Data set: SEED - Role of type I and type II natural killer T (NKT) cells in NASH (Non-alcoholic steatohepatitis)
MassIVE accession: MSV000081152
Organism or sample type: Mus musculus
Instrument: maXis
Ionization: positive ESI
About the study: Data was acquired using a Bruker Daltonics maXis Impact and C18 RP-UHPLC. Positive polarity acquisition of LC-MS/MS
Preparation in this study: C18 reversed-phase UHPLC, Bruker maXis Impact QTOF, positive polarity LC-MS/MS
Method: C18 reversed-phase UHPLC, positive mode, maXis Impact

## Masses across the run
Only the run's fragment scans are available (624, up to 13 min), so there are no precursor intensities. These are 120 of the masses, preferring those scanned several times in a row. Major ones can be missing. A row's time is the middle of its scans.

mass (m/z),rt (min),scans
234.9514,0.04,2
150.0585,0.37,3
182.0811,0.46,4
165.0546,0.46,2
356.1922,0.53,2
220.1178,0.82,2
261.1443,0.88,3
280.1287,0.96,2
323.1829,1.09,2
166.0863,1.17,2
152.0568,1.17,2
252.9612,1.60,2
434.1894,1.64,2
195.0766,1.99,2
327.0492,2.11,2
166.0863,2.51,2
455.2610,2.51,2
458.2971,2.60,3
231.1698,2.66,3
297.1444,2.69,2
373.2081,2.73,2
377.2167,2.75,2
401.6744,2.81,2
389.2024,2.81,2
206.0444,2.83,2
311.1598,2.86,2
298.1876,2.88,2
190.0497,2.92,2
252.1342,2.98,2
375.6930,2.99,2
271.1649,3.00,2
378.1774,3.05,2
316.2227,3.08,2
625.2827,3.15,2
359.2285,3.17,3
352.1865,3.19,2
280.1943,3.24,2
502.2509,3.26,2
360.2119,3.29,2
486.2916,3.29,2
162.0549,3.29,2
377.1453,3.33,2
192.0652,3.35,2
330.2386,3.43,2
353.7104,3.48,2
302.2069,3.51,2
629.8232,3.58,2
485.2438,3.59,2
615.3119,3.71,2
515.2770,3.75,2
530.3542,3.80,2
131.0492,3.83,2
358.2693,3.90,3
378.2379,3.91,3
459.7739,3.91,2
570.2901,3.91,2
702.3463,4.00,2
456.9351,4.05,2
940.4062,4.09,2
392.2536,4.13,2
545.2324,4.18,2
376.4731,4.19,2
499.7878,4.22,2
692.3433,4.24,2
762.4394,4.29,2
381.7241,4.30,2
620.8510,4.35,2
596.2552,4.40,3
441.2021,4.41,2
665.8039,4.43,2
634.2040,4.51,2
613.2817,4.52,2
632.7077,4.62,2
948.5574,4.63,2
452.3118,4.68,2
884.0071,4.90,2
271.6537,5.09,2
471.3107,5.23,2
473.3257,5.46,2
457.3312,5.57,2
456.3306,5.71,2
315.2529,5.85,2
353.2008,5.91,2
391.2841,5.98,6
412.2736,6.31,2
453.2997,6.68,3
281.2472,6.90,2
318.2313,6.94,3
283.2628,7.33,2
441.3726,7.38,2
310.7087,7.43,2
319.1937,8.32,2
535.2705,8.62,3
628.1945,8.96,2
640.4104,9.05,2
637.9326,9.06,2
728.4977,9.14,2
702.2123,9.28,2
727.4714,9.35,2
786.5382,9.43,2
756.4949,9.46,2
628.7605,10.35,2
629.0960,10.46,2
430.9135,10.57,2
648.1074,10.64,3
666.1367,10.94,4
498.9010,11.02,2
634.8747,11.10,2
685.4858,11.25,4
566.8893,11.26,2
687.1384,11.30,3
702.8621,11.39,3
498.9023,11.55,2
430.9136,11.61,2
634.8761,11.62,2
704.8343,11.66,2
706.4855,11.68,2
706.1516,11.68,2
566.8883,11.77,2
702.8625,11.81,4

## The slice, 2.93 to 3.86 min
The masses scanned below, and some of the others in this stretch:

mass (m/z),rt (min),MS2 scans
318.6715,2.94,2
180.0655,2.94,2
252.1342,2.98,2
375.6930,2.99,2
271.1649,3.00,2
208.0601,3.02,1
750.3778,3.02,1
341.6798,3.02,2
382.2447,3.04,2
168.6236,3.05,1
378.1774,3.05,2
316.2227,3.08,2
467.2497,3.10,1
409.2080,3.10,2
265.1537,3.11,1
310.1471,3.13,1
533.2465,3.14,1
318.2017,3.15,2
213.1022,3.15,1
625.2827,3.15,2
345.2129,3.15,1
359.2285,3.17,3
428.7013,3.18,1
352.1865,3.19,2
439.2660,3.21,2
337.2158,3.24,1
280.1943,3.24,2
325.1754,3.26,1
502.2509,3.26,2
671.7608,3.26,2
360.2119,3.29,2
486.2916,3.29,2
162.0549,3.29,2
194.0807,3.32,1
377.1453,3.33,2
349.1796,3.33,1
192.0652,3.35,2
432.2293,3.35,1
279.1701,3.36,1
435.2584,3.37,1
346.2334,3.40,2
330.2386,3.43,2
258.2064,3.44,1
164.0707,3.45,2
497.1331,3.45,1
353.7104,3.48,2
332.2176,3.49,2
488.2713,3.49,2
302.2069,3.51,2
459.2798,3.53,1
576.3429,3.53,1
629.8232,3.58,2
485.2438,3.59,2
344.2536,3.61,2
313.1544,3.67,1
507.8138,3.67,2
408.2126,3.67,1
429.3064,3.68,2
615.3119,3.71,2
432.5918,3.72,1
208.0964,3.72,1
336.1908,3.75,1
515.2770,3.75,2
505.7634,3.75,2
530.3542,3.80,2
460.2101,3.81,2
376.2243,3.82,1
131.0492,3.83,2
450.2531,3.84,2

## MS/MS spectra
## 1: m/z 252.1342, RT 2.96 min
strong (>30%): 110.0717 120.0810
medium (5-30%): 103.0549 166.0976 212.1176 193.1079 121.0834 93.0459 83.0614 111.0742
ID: Tentative composition C12H18N3O3+. Another ion of the same compound would help confirm this. Estimated probability 0.77.
Annotated peaks:
  166.0976 = C8H12N3O+ (C4H6O2 lost)
  120.0810 = C8H10N+
  110.0717 = C5H8N3+
  103.0549 = C8H7+
  83.0614 = C4H7N2+

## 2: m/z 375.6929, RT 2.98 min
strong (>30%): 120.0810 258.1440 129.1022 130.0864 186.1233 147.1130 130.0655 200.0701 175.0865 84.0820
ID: By mass alone: 147.1130 C6H15N2O2+, 130.0864 C6H12NO2+, 130.0655 C9H8N+, 129.1022 C6H13N2O+, 120.0810 C8H10N+. Often a marker: 130.0655 (indole methylene), 120.0810 (phenylalanine immonium); isomers are possible.

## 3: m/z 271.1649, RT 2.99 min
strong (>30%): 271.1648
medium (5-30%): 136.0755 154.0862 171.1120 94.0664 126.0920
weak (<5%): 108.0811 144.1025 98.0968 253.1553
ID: Likely formula C13H22N2O4 ([M+H]+, ion C13H23N2O4+). Estimated probability 0.78.
Annotated peaks:
  271.1648 = C13H23N2O4+ precursor
  253.1553 = C13H21N2O3+ (H2O lost)
  154.0862 = C8H12NO2+
  144.1025 = C7H14NO2+
  136.0755 = C8H10NO+
  126.0920 = C7H12NO+
  108.0811 = C7H10N+
  98.0968 = C6H12N+
Chance of each structure for C13H22N2O4 [M+H]+:
  O=C(O)CCCCN=CCC=NCCCCC(=O)O (in silico) 0.10
  not listed 0.90

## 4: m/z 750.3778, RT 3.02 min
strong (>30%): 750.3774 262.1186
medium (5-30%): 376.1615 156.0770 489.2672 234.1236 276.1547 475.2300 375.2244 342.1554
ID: By mass alone: 156.0770 C6H10N3O2+.

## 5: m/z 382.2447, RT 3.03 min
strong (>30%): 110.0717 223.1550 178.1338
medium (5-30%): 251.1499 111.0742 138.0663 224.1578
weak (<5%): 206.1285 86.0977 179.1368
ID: Likely formula C18H31N5O4 ([M+H]+, ion C18H32N5O4+). Estimated probability 0.97. Class: Polypeptides.
Annotated peaks:
  251.1499 = C12H19N4O2+
  223.1550 = C11H19N4O+
  206.1285 = C11H16N3O+
  178.1338 = C10H16N3+
  138.0663 = C6H8N3O+
  110.0717 = C5H8N3+
Chance of each structure for C18H31N5O4 [M+H]+:
  CC(C)CC(N)C(=O)NC(Cc1cnc[nH]1)C(=O)NC(CC(C)C)C(=O)O 0.15
  CCC(C)C(NC(=O)C(Cc1cnc[nH]1)NC(=O)C(N)CC(C)C)C(=O)O 0.09
  CCC(C)C(N)C(=O)NC(Cc1cnc[nH]1)C(=O)NC(CC(C)C)C(=O)O 0.05
  CCC(C)C(N)C(=O)NC(Cc1cnc[nH]1)C(=O)NC(C(=O)O)C(C)CC 0.04
  not listed 0.67

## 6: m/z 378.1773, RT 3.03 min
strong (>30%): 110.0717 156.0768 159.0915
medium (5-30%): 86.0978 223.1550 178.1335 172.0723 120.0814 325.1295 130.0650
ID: By mass alone: 172.0723 C6H10N3O3+, 159.0915 C10H11N2+, 156.0768 C6H10N3O2+, 130.0650 C9H8N+, 120.0814 C8H10N+, 110.0717 C5H8N3+. Often a marker: 159.0915 (tryptophan immonium), 110.0717 (histidine immonium); isomers are possible.

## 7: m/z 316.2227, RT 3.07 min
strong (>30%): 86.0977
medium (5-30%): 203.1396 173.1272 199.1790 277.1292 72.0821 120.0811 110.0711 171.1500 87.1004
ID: Composition C15H30N3O4+; not identified further. A better scan would help confirm this.

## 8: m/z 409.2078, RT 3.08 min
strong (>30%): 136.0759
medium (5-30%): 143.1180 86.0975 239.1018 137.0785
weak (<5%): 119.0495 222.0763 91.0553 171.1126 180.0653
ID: Likely formula C19H28N4O6 ([M+H]+, ion C19H29N4O6+). Estimated probability 0.95. Class: Polypeptides.
Annotated peaks:
  143.1180 = C7H15N2O+
  136.0759 = C8H10NO+
  119.0495 = C8H7O+
  86.0975 = C5H12N+

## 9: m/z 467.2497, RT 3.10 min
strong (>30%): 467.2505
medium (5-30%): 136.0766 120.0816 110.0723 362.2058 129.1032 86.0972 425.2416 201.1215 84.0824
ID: Tentative composition C22H35N4O7+. The call may need more than this one scan. Estimated probability 0.64.
Annotated peaks:
  467.2505 = C22H35N4O7+ precursor
  136.0766 = C8H10NO+
  129.1032 = C6H13N2O+
  120.0816 = C8H10N+
  110.0723 = C5H8N3+
  86.0972 = C5H12N+

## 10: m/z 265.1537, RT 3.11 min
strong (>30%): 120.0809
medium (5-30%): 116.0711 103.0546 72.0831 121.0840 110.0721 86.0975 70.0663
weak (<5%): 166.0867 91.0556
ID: [M+H]+ of C14H20N2O3; probably Phenylalanylvaline, CC(C)C(NC(=O)C(N)Cc1ccccc1)C(=O)O or a near isomer. Estimated probability 0.72. Class: Carboxylic acids and derivatives.
Annotated peaks:
  166.0867 = C9H12NO2+ (C5H9NO lost)
  120.0809 = C8H10N+
  116.0711 = C5H10NO2+
  103.0546 = C8H7+
  86.0975 = C5H12N+

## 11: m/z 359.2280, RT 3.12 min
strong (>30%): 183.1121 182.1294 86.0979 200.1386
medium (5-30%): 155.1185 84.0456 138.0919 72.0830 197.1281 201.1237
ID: [M+H]+ of C16H30N4O5; a weak lead is Gln-Val-Leu, CC(C)CC(NC(=O)C(NC(=O)C(N)CCC(N)=O)C(C)C)C(=O)O or something close to it. Estimated probability 0.51.
Annotated peaks:
  201.1237 = C9H17N2O3+
  197.1281 = C10H17N2O2+
  183.1121 = C9H15N2O2+
  182.1294 = C9H16N3O+
  155.1185 = C8H15N2O+
  138.0919 = C8H12NO+
Chance of each structure for C16H30N4O5 [M+H]+:
  Gln-Val-Leu, CC(C)CC(NC(=O)C(NC(=O)C(N)CCC(N)=O)C(C)C)C(=O)O 0.37
  Gln-Val-Ile, CCC(C)C(NC(=O)C(NC(=O)C(N)CCC(N)=O)C(C)C)C(=O)O 0.11
  not listed 0.52

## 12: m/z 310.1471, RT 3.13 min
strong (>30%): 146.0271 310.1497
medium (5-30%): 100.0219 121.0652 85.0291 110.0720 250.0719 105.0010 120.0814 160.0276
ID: Likely formula C16H23NO3S ([M+H]+, ion C16H24NO3S+). A better scan would help confirm this. Estimated probability 0.70.
Annotated peaks:
  310.1497 = C16H24NO3S+ precursor
  146.0271 = C5H8NO2S+
  121.0652 = C8H9O+
  120.0814 = C8H10N+
  105.0010 = C3H5O2S+
  100.0219 = C4H6NS+
  85.0291 = C4H5O2+
Chance of each structure for C16H23NO3S [M+H]+:
  CCC(C)(C)c1ccc(OCC2NC(C(=O)O)CS2)cc1 0.21
  Cc1ccc(C(C)(C)C)c(OCC2NC(C(=O)O)CS2)c1 0.04
  not listed 0.75

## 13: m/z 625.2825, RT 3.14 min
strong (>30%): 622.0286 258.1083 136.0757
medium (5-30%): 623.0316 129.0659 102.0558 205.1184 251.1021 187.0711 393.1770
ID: Likely formula C27H40N6O11 ([M+H]+, ion C27H41N6O11+). Estimated probability 0.88.
Annotated peaks:
  258.1083 = C10H16N3O5+
  251.1021 = C12H15N2O4+
  205.1184 = C8H17N2O4+
  187.0711 = C7H11N2O4+
  136.0757 = C8H10NO+
  129.0659 = C5H9N2O2+
  102.0558 = C4H8NO2+
Chance of each structure for C27H40N6O11 [M+H]+:
  CC(N)C(=O)NCC(=O)NC(CCC(=O)O)C(=O)NC(Cc1ccc(O)cc1)C(=O)NC(CO)C(=O)NC(C(=O)O)C(C)C (in silico) 0.19
  not listed 0.81

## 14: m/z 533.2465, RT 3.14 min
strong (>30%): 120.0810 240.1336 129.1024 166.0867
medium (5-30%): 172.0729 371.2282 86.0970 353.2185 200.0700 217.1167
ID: By mass alone: 166.0867 C9H12NO2+, 129.1024 C6H13N2O+, 120.0810 C8H10N+, 86.0970 C5H12N+. Often a marker: 120.0810 (phenylalanine immonium), 86.0970 (leucine or isoleucine immonium); isomers are possible.

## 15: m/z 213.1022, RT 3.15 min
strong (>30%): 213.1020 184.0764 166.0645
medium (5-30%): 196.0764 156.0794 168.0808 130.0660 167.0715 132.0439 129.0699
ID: Precursor loses NH3 to 196.0764, CH3NO to 168.0808. By mass alone: 129.0699 C10H9+.

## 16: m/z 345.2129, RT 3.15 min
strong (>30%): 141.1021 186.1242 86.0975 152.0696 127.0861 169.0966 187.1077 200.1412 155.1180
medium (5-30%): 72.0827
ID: Likely formula C15H28N4O5 ([M+H]+, ion C15H29N4O5+). Estimated probability 0.94.
Annotated peaks:
  187.1077 = C8H15N2O3+
  186.1242 = C8H16N3O2+
  169.0966 = C8H13N2O2+
  155.1180 = C8H15N2O+
  152.0696 = C6H8N4O+•
  141.1021 = C7H13N2O+
  127.0861 = C6H11N2O+
  86.0975 = C5H12N+

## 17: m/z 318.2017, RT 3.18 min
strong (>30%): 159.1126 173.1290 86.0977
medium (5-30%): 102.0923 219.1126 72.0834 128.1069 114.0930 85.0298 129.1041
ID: Likely formula C14H27N3O5 ([M+H]+, ion C14H28N3O5+). Estimated probability 0.92. Class: Carboxylic acids and derivatives.
Annotated peaks:
  219.1126 = C12H15N2O2+
  173.1290 = C8H17N2O2+
  159.1126 = C7H15N2O2+
  128.1069 = C7H14NO+
  102.0923 = C5H12NO+
Chance of each structure for C14H27N3O5 [M+H]+:
  Ser-Val-Leu, CC(C)CC(NC(=O)C(NC(=O)C(N)CO)C(C)C)C(=O)O 0.13
  Ser-Val-Ile, CCC(C)C(NC(=O)C(NC(=O)C(N)CO)C(C)C)C(=O)O 0.07
  not listed 0.80

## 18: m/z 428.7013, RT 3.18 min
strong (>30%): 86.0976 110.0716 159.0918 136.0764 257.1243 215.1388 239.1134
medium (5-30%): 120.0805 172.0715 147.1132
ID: By mass alone: 172.0715 C6H10N3O3+, 159.0918 C10H11N2+, 147.1132 C6H15N2O2+, 120.0805 C8H10N+, 110.0716 C5H8N3+. Often a marker: 159.0918 (tryptophan immonium), 120.0805 (phenylalanine immonium), 110.0716 (histidine immonium); isomers are possible.

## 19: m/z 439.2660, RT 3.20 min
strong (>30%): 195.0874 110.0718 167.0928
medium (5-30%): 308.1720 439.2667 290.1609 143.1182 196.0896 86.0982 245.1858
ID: Likely formula C20H34N6O5 ([M+H]+, ion C20H35N6O5+). Estimated probability 0.99.
Annotated peaks:
  439.2667 = C20H35N6O5+ precursor
  308.1720 = C14H22N5O3+
  290.1609 = C14H20N5O2+
  245.1858 = C12H25N2O3+
  195.0874 = C8H11N4O2+
  167.0928 = C7H11N4O+
  143.1182 = C7H15N2O+
  110.0718 = C5H8N3+

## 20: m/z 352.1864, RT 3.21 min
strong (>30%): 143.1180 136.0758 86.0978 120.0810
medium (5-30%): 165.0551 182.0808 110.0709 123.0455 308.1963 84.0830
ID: Likely formula C17H25N3O5 ([M+H]+, ion C17H26N3O5+). Estimated probability 0.97.
Annotated peaks:
  182.0808 = C9H12NO3+
  165.0551 = C9H9O3+
  143.1180 = C7H15N2O+
  136.0758 = C8H10NO+
  120.0810 = C8H10N+
  110.0709 = C5H8N3+
Chance of each structure for C17H25N3O5 [M+H]+:
  Gly-Leu-Tyr, CC(C)CC(NC(=O)CN)C(=O)NC(Cc1ccc(O)cc1)C(=O)O 0.08
  Leu-Gly-Tyr, CC(C)CC(N)C(=O)NCC(=O)NC(Cc1ccc(O)cc1)C(=O)O 0.05
  not listed 0.87

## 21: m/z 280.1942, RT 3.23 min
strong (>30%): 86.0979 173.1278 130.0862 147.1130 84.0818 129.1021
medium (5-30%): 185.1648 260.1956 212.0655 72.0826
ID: No annotation.

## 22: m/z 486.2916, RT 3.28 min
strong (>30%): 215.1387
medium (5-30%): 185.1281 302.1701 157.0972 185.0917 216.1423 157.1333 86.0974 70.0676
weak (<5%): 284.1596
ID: Likely formula C22H39N5O7 ([M+H]+, ion C22H40N5O7+). Estimated probability 0.98. Class: Polypeptides.
Annotated peaks:
  215.1387 = C10H19N2O3+
  185.1281 = C9H17N2O2+
  185.0917 = C8H13N2O3+
  157.1333 = C8H17N2O+
  157.0972 = C7H13N2O2+
  86.0974 = C5H12N+
Chance of each structure for C22H39N5O7 [M+H]+:
  CC(C)CC(N)C(=O)NC(C)C(=O)NC(CO)C(=O)N1CCCC1C(=O)NC(C(=O)O)C(C)C (in silico) 0.09
  CC(C)CC(NC(=O)C(C)N)C(=O)NC(CO)C(=O)N1CCCC1C(=O)NC(C(=O)O)C(C)C (in silico) 0.03
  not listed 0.88

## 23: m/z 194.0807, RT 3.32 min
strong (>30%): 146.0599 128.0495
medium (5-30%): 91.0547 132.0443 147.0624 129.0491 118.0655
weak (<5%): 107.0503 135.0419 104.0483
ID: Composition C10H12NO3+; not identified further. Estimated probability 0.99.
Annotated peaks:
  146.0599 = C9H8NO+ (CH4O2 lost)
  132.0443 = C8H6NO+ (C2H6O2 lost)
  128.0495 = C9H6N+
  118.0655 = C8H8N+ (C2H4O3 lost)
  91.0547 = C7H7+

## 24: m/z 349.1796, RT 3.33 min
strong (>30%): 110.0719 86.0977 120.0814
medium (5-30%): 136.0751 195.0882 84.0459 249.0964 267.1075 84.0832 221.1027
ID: By mass alone: 120.0814 C8H10N+. Often a marker: 120.0814 (phenylalanine immonium); isomers are possible.

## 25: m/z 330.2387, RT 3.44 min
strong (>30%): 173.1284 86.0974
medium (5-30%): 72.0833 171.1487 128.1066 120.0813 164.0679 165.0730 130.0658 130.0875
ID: Likely formula C16H31N3O4 ([M+H]+, ion C16H32N3O4+). Estimated probability 0.95.
Annotated peaks:
  173.1284 = C8H17N2O2+
  171.1487 = C9H19N2O+
  130.0658 = C9H8N+
  128.1066 = C7H14NO+
  120.0813 = C8H10N+
  86.0974 = C5H12N+

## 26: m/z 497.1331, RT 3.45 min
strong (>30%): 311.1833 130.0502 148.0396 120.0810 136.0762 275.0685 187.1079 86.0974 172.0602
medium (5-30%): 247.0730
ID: Likely formula C20H24N4O9S ([M+H]+, ion C20H25N4O9S+). Estimated probability 0.75. Class: Carboxylic acids and derivatives. A better scan would help confirm this.
Annotated peaks:
  187.1079 = C8H15N2O3+
  172.0602 = C7H10NO4+
  148.0396 = C8H6NO2+
  136.0762 = C8H10NO+
  130.0502 = C5H8NO3+
  120.0810 = C8H10N+
  86.0974 = C5H12N+

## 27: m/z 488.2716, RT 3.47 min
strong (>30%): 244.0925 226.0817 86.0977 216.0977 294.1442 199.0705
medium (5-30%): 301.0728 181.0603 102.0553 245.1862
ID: Likely formula C21H37N5O8 ([M+H]+, ion C21H38N5O8+). Estimated probability 0.98. Class: Polypeptides.
Annotated peaks:
  245.1862 = C12H25N2O3+
  244.0925 = C9H14N3O5+
  226.0817 = C9H12N3O4+
  216.0977 = C8H14N3O4+
  199.0705 = C6H9N5O3+•
  181.0603 = C8H9N2O3+
  102.0553 = C4H8NO2+
Chance of each structure for C21H37N5O8 [M+H]+:
  CC(C)CC(NC(=O)C(CC(C)C)NC(=O)C(CC(N)=O)NC(=O)C(N)CCC(=O)O)C(=O)O (in silico) 0.06
  CCC(C)C(NC(=O)C(CC(N)=O)NC(=O)C(N)CCC(=O)O)C(=O)NC(CC(C)C)C(=O)O (in silico) 0.05
  CCC(C)C(NC(=O)C(CC(C)C)NC(=O)C(CC(N)=O)NC(=O)C(N)CCC(=O)O)C(=O)O (in silico) 0.03
  not listed 0.86

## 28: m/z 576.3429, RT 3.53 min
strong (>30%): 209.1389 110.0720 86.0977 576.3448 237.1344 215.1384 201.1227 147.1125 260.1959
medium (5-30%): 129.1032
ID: No confident match or formula.

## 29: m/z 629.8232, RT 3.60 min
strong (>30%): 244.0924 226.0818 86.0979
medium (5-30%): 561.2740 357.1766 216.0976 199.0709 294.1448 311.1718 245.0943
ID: Unassigned.

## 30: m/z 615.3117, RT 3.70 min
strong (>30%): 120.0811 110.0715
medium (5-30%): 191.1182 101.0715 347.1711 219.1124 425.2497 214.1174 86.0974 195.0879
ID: By mass alone: 120.0811 C8H10N+, 110.0715 C5H8N3+, 101.0715 C4H9N2O+. Often a marker: 120.0811 (phenylalanine immonium), 110.0715 (histidine immonium); isomers are possible.

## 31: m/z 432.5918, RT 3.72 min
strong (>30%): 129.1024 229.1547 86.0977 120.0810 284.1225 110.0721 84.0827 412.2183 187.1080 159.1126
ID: By mass alone: 159.1126 C7H15N2O2+, 129.1024 C6H13N2O+, 120.0810 C8H10N+. Often a marker: 120.0810 (phenylalanine immonium); isomers are possible.

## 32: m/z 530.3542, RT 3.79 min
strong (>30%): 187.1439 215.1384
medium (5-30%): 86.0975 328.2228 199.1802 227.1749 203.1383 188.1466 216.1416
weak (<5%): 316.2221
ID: Likely formula C25H47N5O7 ([M+H]+, ion C25H48N5O7+). Estimated probability 0.99. Class: Carboxylic acids and derivatives.
Annotated peaks:
  328.2228 = C16H30N3O4+
  227.1749 = C12H23N2O2+
  199.1802 = C11H23N2O+
  187.1439 = C9H19N2O2+
  86.0975 = C5H12N+

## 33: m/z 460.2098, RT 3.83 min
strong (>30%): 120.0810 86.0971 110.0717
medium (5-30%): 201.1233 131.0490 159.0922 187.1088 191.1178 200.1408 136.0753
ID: By mass alone: 159.0922 C10H11N2+, 131.0490 C9H7O+, 120.0810 C8H10N+, 110.0717 C5H8N3+. Often a marker: 159.0922 (tryptophan immonium), 120.0810 (phenylalanine immonium), 110.0717 (histidine immonium); isomers are possible.

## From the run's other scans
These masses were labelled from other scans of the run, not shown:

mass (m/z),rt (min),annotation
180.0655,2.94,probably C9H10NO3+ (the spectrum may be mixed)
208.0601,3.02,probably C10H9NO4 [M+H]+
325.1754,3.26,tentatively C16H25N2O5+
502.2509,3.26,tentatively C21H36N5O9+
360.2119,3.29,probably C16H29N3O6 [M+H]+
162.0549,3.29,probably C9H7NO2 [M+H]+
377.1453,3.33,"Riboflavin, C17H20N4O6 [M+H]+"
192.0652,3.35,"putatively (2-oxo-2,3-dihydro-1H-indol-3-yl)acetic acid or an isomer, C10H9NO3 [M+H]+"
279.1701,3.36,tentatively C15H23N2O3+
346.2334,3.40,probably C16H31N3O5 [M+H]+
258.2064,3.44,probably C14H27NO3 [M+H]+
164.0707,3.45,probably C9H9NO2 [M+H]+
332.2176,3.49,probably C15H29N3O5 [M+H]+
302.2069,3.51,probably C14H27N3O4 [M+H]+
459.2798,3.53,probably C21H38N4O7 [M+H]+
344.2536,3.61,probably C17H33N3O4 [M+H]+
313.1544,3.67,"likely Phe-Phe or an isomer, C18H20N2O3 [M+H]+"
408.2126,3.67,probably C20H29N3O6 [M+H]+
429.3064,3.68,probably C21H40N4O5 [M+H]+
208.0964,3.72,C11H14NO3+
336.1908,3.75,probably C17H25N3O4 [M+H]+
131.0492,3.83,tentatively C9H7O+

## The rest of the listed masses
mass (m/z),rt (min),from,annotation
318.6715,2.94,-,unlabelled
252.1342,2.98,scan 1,tentatively C12H18N3O3+
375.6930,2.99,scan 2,unlabelled
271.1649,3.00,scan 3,probably C13H22N2O4 [M+H]+
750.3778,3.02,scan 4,unlabelled
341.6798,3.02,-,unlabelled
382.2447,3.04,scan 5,probably C18H31N5O4 [M+H]+
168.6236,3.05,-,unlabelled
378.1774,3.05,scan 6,unlabelled
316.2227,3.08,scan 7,probably C15H30N3O4+
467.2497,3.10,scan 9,tentatively C22H35N4O7+
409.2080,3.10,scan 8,probably C19H28N4O6 [M+H]+
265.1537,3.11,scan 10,"likely Phenylalanylvaline or an isomer, C14H20N2O3 [M+H]+"
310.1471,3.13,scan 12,probably C16H23NO3S [M+H]+
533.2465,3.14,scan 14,unlabelled
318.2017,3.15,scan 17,probably C14H27N3O5 [M+H]+
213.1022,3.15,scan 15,unlabelled
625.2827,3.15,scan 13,probably C27H40N6O11 [M+H]+
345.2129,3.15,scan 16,probably C15H28N4O5 [M+H]+
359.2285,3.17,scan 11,"tentatively Gln-Val-Leu or an isomer, C16H30N4O5 [M+H]+"
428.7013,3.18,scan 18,unlabelled
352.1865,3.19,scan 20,probably C17H25N3O5 [M+H]+
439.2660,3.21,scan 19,probably C20H34N6O5 [M+H]+
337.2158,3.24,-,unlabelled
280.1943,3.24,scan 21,unlabelled
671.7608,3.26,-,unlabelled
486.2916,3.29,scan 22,probably C22H39N5O7 [M+H]+
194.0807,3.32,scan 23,C10H12NO3+
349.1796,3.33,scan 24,unlabelled
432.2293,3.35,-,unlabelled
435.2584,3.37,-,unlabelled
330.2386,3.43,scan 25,probably C16H31N3O4 [M+H]+
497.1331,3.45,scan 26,probably C20H24N4O9S [M+H]+
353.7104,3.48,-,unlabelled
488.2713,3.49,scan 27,probably C21H37N5O8 [M+H]+
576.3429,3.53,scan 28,unlabelled
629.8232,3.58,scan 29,unlabelled
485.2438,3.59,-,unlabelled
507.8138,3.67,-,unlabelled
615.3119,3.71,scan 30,unlabelled
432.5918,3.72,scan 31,unlabelled
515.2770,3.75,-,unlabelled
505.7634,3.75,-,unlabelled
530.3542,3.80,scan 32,probably C25H47N5O7 [M+H]+
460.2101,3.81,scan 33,unlabelled
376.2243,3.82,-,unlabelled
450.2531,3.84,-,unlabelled